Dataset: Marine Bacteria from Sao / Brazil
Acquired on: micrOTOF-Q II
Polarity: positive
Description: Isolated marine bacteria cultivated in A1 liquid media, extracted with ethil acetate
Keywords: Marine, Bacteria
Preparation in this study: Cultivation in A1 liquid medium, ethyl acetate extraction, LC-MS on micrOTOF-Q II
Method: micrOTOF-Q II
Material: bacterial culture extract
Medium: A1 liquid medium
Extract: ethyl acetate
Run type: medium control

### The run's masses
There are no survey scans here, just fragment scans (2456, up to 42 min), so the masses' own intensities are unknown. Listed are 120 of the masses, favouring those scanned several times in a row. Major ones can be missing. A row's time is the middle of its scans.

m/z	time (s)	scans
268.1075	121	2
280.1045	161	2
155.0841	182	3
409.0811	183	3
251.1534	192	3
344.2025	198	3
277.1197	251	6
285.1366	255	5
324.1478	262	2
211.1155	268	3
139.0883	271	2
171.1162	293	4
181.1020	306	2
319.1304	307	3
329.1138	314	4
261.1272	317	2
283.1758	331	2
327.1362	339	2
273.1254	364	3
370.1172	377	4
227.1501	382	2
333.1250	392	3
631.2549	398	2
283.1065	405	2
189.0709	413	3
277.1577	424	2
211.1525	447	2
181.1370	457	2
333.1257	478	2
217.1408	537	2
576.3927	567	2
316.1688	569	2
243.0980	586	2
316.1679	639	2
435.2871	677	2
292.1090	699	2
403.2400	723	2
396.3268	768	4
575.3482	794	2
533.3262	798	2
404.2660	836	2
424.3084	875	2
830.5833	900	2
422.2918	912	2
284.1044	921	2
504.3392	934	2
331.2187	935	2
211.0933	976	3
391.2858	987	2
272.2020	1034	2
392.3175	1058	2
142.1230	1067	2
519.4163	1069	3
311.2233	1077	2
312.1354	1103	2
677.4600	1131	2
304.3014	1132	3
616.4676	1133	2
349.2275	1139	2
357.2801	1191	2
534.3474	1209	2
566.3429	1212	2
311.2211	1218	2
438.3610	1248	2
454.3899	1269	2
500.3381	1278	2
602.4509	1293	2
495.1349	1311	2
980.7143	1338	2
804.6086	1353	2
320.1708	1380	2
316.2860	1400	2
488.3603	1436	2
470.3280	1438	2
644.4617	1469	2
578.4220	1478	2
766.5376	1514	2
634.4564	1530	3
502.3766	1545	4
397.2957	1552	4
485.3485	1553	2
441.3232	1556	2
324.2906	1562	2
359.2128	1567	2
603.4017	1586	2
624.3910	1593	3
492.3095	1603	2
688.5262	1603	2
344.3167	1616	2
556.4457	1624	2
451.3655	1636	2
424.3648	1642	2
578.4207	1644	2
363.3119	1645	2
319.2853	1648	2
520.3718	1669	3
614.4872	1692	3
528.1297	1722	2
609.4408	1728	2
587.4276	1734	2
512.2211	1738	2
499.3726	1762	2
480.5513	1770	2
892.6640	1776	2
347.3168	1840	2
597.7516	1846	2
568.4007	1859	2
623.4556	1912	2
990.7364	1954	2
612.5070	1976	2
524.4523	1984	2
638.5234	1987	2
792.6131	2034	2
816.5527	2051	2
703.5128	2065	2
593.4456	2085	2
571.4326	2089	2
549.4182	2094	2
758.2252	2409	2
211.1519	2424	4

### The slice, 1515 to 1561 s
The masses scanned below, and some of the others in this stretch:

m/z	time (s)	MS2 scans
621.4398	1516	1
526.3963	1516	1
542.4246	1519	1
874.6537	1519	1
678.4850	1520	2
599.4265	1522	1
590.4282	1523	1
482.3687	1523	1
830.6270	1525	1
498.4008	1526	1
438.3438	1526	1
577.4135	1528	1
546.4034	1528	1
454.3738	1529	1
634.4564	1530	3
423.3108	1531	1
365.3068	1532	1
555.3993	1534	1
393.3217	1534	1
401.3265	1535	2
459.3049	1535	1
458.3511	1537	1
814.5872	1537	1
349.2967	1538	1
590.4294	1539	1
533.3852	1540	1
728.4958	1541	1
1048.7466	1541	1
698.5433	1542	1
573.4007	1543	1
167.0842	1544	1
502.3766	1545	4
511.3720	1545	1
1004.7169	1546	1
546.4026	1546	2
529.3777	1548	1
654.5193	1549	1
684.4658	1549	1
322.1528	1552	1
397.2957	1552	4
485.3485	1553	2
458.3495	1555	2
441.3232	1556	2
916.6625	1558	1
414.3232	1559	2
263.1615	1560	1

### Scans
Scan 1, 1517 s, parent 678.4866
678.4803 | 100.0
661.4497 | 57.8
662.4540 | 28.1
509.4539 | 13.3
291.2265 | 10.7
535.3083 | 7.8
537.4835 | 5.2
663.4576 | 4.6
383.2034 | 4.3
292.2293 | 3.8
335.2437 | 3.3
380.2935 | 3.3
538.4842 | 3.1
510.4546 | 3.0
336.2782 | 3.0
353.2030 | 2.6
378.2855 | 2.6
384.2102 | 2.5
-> Losses from the precursor: NH3 to 661.4497. Best ion formula, uncertain: C39H65N3NaO5+.

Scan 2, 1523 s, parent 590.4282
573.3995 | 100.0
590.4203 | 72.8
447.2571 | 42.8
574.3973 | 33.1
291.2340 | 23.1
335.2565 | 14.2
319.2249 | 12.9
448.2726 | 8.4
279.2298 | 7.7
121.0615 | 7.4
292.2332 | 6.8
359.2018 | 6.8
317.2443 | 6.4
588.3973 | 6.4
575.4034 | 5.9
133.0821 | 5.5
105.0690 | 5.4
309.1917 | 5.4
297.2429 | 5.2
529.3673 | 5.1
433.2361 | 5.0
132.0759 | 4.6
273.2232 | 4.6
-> Losses from the precursor: NH3 to 573.3995. Assigned ions: 574.3973 C30H56NO9+, 573.3995 C31H57O9+, 447.2571 C22H39O9+, 319.2249 C20H31O3+. Best ion formula, uncertain: C31H60NO9+.

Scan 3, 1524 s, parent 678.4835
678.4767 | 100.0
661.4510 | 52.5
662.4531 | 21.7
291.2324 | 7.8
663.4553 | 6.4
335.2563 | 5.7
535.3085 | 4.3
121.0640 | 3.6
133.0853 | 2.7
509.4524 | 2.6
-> Losses from the precursor: NH3 to 661.4510. Best ion formula, uncertain: C39H65N3NaO5+.

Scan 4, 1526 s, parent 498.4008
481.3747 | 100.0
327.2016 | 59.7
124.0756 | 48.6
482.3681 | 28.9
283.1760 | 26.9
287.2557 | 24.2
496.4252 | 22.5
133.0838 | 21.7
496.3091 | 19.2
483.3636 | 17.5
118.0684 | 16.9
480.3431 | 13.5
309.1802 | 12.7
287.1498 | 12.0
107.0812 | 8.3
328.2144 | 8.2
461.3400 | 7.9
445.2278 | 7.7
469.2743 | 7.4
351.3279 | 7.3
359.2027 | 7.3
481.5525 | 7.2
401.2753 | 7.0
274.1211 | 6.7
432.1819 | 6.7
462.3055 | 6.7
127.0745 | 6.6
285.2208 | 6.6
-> Formula: undetermined. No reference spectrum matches.

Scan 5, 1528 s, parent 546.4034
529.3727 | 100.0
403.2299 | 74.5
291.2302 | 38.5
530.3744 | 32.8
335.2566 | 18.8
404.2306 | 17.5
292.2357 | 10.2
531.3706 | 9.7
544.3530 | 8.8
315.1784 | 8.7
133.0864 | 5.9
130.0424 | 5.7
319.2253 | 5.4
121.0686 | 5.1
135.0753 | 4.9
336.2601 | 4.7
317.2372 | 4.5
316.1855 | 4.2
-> Losses from the precursor: NH3 to 529.3727. Assigned ions: 529.3727 C29H53O8+, 403.2299 C20H35O8+, 315.1784 C16H27O6+, 291.2302 C19H31O2+. Likely formula C29H52O8 ([M+NH4]+, ion C29H56NO8+).
Candidates for C29H52O8 [M+NH4]+, with the chance of each: CCCCCCC(C)(C)c1ccc(OCCOCCOCCOCCOCCOCCOCCO)cc1: 0.08; CCCCCCCCCc1ccc(OCCOCCOCCOCCOCCOCCOCCO)cc1: 0.05; none of these: 0.87

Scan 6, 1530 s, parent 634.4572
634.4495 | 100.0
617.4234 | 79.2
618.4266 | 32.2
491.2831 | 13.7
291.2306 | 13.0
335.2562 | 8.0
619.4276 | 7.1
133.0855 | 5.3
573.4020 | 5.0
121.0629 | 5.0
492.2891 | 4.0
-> Losses from the precursor: NH3 to 617.4234. Assigned ions: 617.4234 C33H61O10+, 491.2831 C24H43O10+, 335.2562 C21H35O3+, 291.2306 C19H31O2+. Tentatively Nonoxynol-9, CCCCCCCCCc1ccc(OCCOCCOCCOCCOCCOCCOCCOCCOCCO)cc1 (C33H60O10, [M+NH4]+).
Candidates for C33H60O10 [M+NH4]+, with the chance of each: Nonoxynol-9, CCCCCCCCCc1ccc(OCCOCCOCCOCCOCCOCCOCCOCCOCCO)cc1: 0.53; CCC(C)CCC(CC)c1ccc(OCCOCCOCCOCCOCCOCCOCCOCCOCCO)cc1: 0.08; CCC(C)CC(C)(CC)c1ccc(OCCOCCOCCOCCOCCOCCOCCOCCOCCO)cc1: 0.07; CCCCCCC(C)(C)c1ccc(OCCOCCOCCOCCOCCOCCOCCOCCOCCO)cc1: 0.03; none of these: 0.29

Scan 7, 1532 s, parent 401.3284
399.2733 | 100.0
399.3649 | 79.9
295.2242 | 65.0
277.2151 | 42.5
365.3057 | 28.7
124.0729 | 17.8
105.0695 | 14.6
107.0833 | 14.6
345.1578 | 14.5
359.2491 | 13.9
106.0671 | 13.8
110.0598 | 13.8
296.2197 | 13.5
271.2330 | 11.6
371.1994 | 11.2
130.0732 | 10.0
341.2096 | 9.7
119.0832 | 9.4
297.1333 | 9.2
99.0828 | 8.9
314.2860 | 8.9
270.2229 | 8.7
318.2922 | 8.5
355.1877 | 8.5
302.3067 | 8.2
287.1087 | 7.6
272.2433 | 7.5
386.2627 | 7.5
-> Losses from the precursor: 2 H2O to 365.3057. By mass alone: 105.0695 C8H9+. Formula: undetermined. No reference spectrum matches.

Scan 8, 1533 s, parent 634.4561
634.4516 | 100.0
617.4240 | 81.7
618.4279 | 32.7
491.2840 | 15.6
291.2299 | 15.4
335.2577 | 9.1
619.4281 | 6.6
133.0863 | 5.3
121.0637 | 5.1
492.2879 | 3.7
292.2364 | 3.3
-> Losses from the precursor: NH3 to 617.4240. Tentatively Nonoxynol-9, CCCCCCCCCc1ccc(OCCOCCOCCOCCOCCOCCOCCOCCOCCO)cc1 (C33H60O10, [M+NH4]+).
Candidates for C33H60O10 [M+NH4]+, with the chance of each: Nonoxynol-9, CCCCCCCCCc1ccc(OCCOCCOCCOCCOCCOCCOCCOCCOCCO)cc1: 0.53; CCC(C)CCC(CC)c1ccc(OCCOCCOCCOCCOCCOCCOCCOCCOCCO)cc1: 0.08; CCC(C)CC(C)(CC)c1ccc(OCCOCCOCCOCCOCCOCCOCCOCCOCCO)cc1: 0.07; CCCCCCC(C)(C)c1ccc(OCCOCCOCCOCCOCCOCCOCCOCCOCCO)cc1: 0.03; none of these: 0.29

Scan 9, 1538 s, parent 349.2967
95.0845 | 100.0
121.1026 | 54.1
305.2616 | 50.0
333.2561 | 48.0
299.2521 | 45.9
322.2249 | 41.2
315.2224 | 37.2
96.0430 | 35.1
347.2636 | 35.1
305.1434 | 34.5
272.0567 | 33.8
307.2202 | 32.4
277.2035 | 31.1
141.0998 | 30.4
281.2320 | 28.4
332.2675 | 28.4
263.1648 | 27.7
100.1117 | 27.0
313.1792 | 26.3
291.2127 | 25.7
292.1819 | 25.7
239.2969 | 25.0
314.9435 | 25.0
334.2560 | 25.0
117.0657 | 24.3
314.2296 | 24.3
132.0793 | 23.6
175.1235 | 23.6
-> Losses from the precursor: NH3 to 332.2675, C5H8 to 281.2320. By mass alone: 100.1117 C6H14N+. Formula: undetermined. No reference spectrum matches.

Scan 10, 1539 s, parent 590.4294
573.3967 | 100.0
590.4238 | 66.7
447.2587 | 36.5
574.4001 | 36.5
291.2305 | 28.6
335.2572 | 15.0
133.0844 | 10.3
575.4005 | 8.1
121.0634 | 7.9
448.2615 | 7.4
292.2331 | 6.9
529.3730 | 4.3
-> Losses from the precursor: NH3 to 573.3967. Best ion formula, uncertain: C31H60NO9+.
Candidates for C31H56O9 [M+NH4]+, with the chance of each: CCCCCCCCCc1ccc(OCCOCCOCCOCCOCCOCCOCCOCCO)cc1: 0.13; CCCCCCC(C)(C)c1ccc(OCCOCCOCCOCCOCCOCCOCCOCCO)cc1: 0.07; none of these: 0.80

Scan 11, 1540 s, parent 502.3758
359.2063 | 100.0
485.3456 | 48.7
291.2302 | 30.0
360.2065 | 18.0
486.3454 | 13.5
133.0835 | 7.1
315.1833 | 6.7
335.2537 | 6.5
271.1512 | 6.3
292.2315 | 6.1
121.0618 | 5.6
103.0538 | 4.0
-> Losses from the precursor: NH3 to 485.3456. Formula: undetermined. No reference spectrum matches.

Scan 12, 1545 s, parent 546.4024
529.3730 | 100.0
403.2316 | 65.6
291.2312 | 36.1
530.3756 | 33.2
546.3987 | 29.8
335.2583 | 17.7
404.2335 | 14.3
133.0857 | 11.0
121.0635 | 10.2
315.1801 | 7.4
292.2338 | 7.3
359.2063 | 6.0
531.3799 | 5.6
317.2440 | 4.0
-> Losses from the precursor: NH3 to 529.3730. Likely formula C29H52O8 ([M+NH4]+, ion C29H56NO8+). Likely class: Benzene and substituted derivatives.
Candidates for C29H52O8 [M+NH4]+, with the chance of each: CCCCCCC(C)(C)c1ccc(OCCOCCOCCOCCOCCOCCOCCO)cc1: 0.08; CCCCCCCCCc1ccc(OCCOCCOCCOCCOCCOCCOCCO)cc1: 0.05; none of these: 0.87

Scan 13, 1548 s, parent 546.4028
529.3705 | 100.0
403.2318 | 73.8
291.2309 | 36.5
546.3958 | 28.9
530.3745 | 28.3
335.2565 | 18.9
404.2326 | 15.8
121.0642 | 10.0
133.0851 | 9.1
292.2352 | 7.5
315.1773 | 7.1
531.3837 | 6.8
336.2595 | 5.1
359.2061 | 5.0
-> Losses from the precursor: NH3 to 529.3705. Peaks explained: 529.3705 C29H53O8+, 403.2318 C20H35O8+, 291.2309 C19H31O2+, 121.0642 C8H9O+. Likely formula C29H52O8 ([M+NH4]+, ion C29H56NO8+).
Candidates for C29H52O8 [M+NH4]+, with the chance of each: CCCCCCC(C)(C)c1ccc(OCCOCCOCCOCCOCCOCCOCCO)cc1: 0.08; CCCCCCCCCc1ccc(OCCOCCOCCOCCOCCOCCOCCO)cc1: 0.05; none of these: 0.87

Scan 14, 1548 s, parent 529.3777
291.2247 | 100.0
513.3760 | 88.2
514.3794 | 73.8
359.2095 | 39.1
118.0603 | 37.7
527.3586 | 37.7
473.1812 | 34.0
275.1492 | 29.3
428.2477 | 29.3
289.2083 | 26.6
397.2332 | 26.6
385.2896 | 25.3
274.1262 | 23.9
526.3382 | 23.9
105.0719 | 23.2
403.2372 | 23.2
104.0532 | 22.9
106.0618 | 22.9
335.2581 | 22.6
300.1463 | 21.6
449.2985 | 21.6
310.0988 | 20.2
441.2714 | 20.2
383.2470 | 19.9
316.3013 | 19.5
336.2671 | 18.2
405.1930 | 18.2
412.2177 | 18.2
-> Elutes with scan 12, and together they fit one molecule, C29H52O8, as [M+NH4]+ there and [M+H]+ here. So this ion is probably C29H53O8+.

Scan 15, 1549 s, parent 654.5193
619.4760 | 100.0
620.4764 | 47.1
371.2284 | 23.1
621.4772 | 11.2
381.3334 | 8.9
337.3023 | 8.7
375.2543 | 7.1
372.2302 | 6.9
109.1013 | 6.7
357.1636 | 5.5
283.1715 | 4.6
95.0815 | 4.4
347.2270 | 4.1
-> Losses from the precursor: H2O + NH3 to 619.4760. By mass alone: 109.1013 C8H13+. Formula: undetermined. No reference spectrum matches.

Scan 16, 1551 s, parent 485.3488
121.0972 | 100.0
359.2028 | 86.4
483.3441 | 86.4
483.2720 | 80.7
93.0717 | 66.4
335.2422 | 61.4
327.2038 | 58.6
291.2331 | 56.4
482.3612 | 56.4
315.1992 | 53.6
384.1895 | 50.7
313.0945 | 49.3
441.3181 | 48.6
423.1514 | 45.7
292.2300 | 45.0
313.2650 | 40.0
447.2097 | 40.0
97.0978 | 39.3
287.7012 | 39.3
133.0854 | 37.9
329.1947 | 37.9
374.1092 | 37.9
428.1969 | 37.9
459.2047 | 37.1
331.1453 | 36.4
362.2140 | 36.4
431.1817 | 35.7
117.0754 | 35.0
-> The ion is C27H49O7+. This ion alone may not settle the call. Much of the strong signal is not assigned to this ion.

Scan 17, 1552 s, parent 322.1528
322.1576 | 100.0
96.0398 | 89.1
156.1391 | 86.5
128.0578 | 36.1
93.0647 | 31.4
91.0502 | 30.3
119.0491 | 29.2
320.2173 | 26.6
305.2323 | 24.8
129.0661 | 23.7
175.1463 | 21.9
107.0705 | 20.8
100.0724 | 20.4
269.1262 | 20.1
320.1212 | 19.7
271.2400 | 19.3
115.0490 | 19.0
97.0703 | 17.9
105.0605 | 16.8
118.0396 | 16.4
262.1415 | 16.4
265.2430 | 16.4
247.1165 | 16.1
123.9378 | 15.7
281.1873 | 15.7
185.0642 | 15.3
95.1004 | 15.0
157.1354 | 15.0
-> Losses from the precursor: C2H5NO2 to 247.1165. Formula: undetermined. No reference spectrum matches.

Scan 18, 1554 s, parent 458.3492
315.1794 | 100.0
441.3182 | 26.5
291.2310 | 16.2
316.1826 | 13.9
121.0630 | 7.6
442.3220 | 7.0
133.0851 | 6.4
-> Likely formula C25H44O6 ([M+NH4]+, ion C25H48NO6+).
Candidates for C25H44O6 [M+NH4]+, with the chance of each: CCCCCCC(C)(C)c1ccc(OCCOCCOCCOCCOCCO)cc1: 0.26; CCCCCCCCCc1ccc(OCCOCCOCCOCCOCCO)cc1: 0.11; CCCCCC(C)(CC)c1ccc(OCCOCCOCCOCCOCCO)cc1: 0.04; none of these: 0.59

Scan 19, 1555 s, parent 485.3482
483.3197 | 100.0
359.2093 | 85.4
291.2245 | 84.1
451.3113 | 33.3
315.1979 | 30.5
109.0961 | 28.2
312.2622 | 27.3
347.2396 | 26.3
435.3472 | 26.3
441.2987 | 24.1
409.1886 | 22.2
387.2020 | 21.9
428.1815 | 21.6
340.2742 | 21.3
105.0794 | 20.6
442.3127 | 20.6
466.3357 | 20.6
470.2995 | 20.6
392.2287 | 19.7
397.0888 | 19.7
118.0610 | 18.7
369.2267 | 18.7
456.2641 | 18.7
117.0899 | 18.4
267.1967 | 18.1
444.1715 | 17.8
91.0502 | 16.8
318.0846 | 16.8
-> The ion is C27H49O7+. This ion alone may not settle the call. Much of the strong signal is not assigned to this ion.

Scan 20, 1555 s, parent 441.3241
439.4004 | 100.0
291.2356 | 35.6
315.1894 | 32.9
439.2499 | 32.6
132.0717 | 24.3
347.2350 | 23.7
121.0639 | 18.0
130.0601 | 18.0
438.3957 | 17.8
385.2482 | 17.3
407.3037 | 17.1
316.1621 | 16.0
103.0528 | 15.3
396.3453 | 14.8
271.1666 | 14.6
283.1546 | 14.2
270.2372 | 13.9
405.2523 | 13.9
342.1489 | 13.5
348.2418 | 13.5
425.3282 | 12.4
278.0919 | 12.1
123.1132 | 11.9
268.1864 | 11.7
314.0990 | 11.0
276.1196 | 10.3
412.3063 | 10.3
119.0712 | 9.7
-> Comes out with scan 18, and the two masses fit one molecule, C25H44O6, as [M+NH4]+ there and [M+H]+ here. That would make the ion C25H45O6+.

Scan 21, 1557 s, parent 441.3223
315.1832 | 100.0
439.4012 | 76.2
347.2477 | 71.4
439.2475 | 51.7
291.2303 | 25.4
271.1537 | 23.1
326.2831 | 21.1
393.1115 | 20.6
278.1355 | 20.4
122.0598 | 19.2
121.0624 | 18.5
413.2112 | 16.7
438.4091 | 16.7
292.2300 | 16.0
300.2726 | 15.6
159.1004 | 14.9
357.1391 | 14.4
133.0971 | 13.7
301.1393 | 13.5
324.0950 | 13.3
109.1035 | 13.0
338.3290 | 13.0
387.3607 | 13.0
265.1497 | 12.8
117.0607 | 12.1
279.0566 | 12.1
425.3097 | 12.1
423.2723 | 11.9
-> Elutes with scan 18, and the two masses fit one molecule, C25H44O6, as [M+NH4]+ there and [M+H]+ here. So this ion is probably C25H45O6+.

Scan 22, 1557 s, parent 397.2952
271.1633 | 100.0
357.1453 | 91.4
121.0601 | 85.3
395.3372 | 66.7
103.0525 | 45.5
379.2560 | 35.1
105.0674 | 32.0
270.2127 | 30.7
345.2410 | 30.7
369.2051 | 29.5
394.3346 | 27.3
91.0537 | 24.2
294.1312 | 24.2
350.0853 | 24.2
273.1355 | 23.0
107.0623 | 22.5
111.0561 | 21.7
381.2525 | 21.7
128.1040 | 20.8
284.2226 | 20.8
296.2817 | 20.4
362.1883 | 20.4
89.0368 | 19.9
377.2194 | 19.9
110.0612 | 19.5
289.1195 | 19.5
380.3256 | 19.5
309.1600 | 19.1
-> Best ion formula, uncertain: C23H41O5+. This ion alone may not settle the call.

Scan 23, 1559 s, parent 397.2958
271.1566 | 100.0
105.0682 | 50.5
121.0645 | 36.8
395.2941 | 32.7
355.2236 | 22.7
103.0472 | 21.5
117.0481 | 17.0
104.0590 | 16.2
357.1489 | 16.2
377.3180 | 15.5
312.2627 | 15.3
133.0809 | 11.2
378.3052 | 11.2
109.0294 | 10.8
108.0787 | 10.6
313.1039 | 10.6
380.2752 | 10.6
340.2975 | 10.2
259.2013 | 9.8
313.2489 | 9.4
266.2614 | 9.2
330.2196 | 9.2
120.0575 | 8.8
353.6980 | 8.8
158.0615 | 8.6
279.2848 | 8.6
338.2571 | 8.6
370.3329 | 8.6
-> The ion is C23H41O5+. This ion alone may not settle the call.

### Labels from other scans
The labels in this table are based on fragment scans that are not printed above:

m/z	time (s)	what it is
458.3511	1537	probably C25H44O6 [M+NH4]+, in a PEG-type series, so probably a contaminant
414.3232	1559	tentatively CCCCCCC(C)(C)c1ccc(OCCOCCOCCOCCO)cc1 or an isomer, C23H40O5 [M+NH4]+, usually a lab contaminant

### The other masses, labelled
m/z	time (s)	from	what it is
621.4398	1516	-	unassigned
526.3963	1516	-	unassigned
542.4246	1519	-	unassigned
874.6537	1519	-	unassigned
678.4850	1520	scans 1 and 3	tentatively C39H65N3NaO5+
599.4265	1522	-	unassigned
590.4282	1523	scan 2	tentatively C31H60NO9+
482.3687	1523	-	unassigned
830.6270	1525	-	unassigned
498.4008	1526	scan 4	unassigned
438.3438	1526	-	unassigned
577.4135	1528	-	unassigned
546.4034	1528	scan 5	probably C29H52O8 [M+NH4]+, in a PEG-type series, so probably a contaminant
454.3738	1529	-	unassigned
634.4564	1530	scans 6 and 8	tentatively Nonoxynol-9, C33H60O10 [M+NH4]+, usually a lab contaminant
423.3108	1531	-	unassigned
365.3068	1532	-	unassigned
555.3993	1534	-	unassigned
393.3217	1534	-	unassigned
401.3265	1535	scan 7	unassigned
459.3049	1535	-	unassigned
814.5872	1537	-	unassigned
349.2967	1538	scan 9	unassigned
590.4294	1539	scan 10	tentatively C31H60NO9+, in a PEG-type series, so probably a contaminant
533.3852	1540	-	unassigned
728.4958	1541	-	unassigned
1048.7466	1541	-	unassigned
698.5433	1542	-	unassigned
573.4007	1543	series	likely an ethoxylated polymer, one of a series 44.026 Da apart in neutral mass
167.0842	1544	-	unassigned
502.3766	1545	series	likely an ethoxylated polymer, one of a series 44.026 Da apart in neutral mass
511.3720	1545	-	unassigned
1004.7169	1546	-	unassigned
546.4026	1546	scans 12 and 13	probably C29H52O8 [M+NH4]+, in a PEG-type series, so probably a contaminant
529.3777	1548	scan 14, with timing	probably [M+H]+ of the molecule that gives 546.4026 (C29H52O8), in a PEG-type series, so probably a contaminant
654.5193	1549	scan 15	unassigned
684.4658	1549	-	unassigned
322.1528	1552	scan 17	unassigned
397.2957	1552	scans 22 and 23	tentatively C23H41O5+, in a PEG-type series, so probably a contaminant
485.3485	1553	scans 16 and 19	probably C27H49O7+ (the spectrum may be mixed), in a PEG-type series, so probably a contaminant
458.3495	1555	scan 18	probably C25H44O6 [M+NH4]+, in a PEG-type series, so probably a contaminant
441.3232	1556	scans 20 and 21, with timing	probably [M+H]+ of the molecule that gives 458.3495 (C25H44O6), in a PEG-type series, so probably a contaminant
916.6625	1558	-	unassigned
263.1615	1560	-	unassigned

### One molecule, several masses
- At 1546 s, 2 masses probably come from one molecule, C29H52O8, in a PEG-type series, so probably a contaminant: 546.4026 [M+NH4]+ and 529.3777 [M+H]+.
- At 1555 s, 2 masses probably come from one molecule, C25H44O6, in a PEG-type series, so probably a contaminant: 458.3495 [M+NH4]+ and 441.3232 [M+H]+.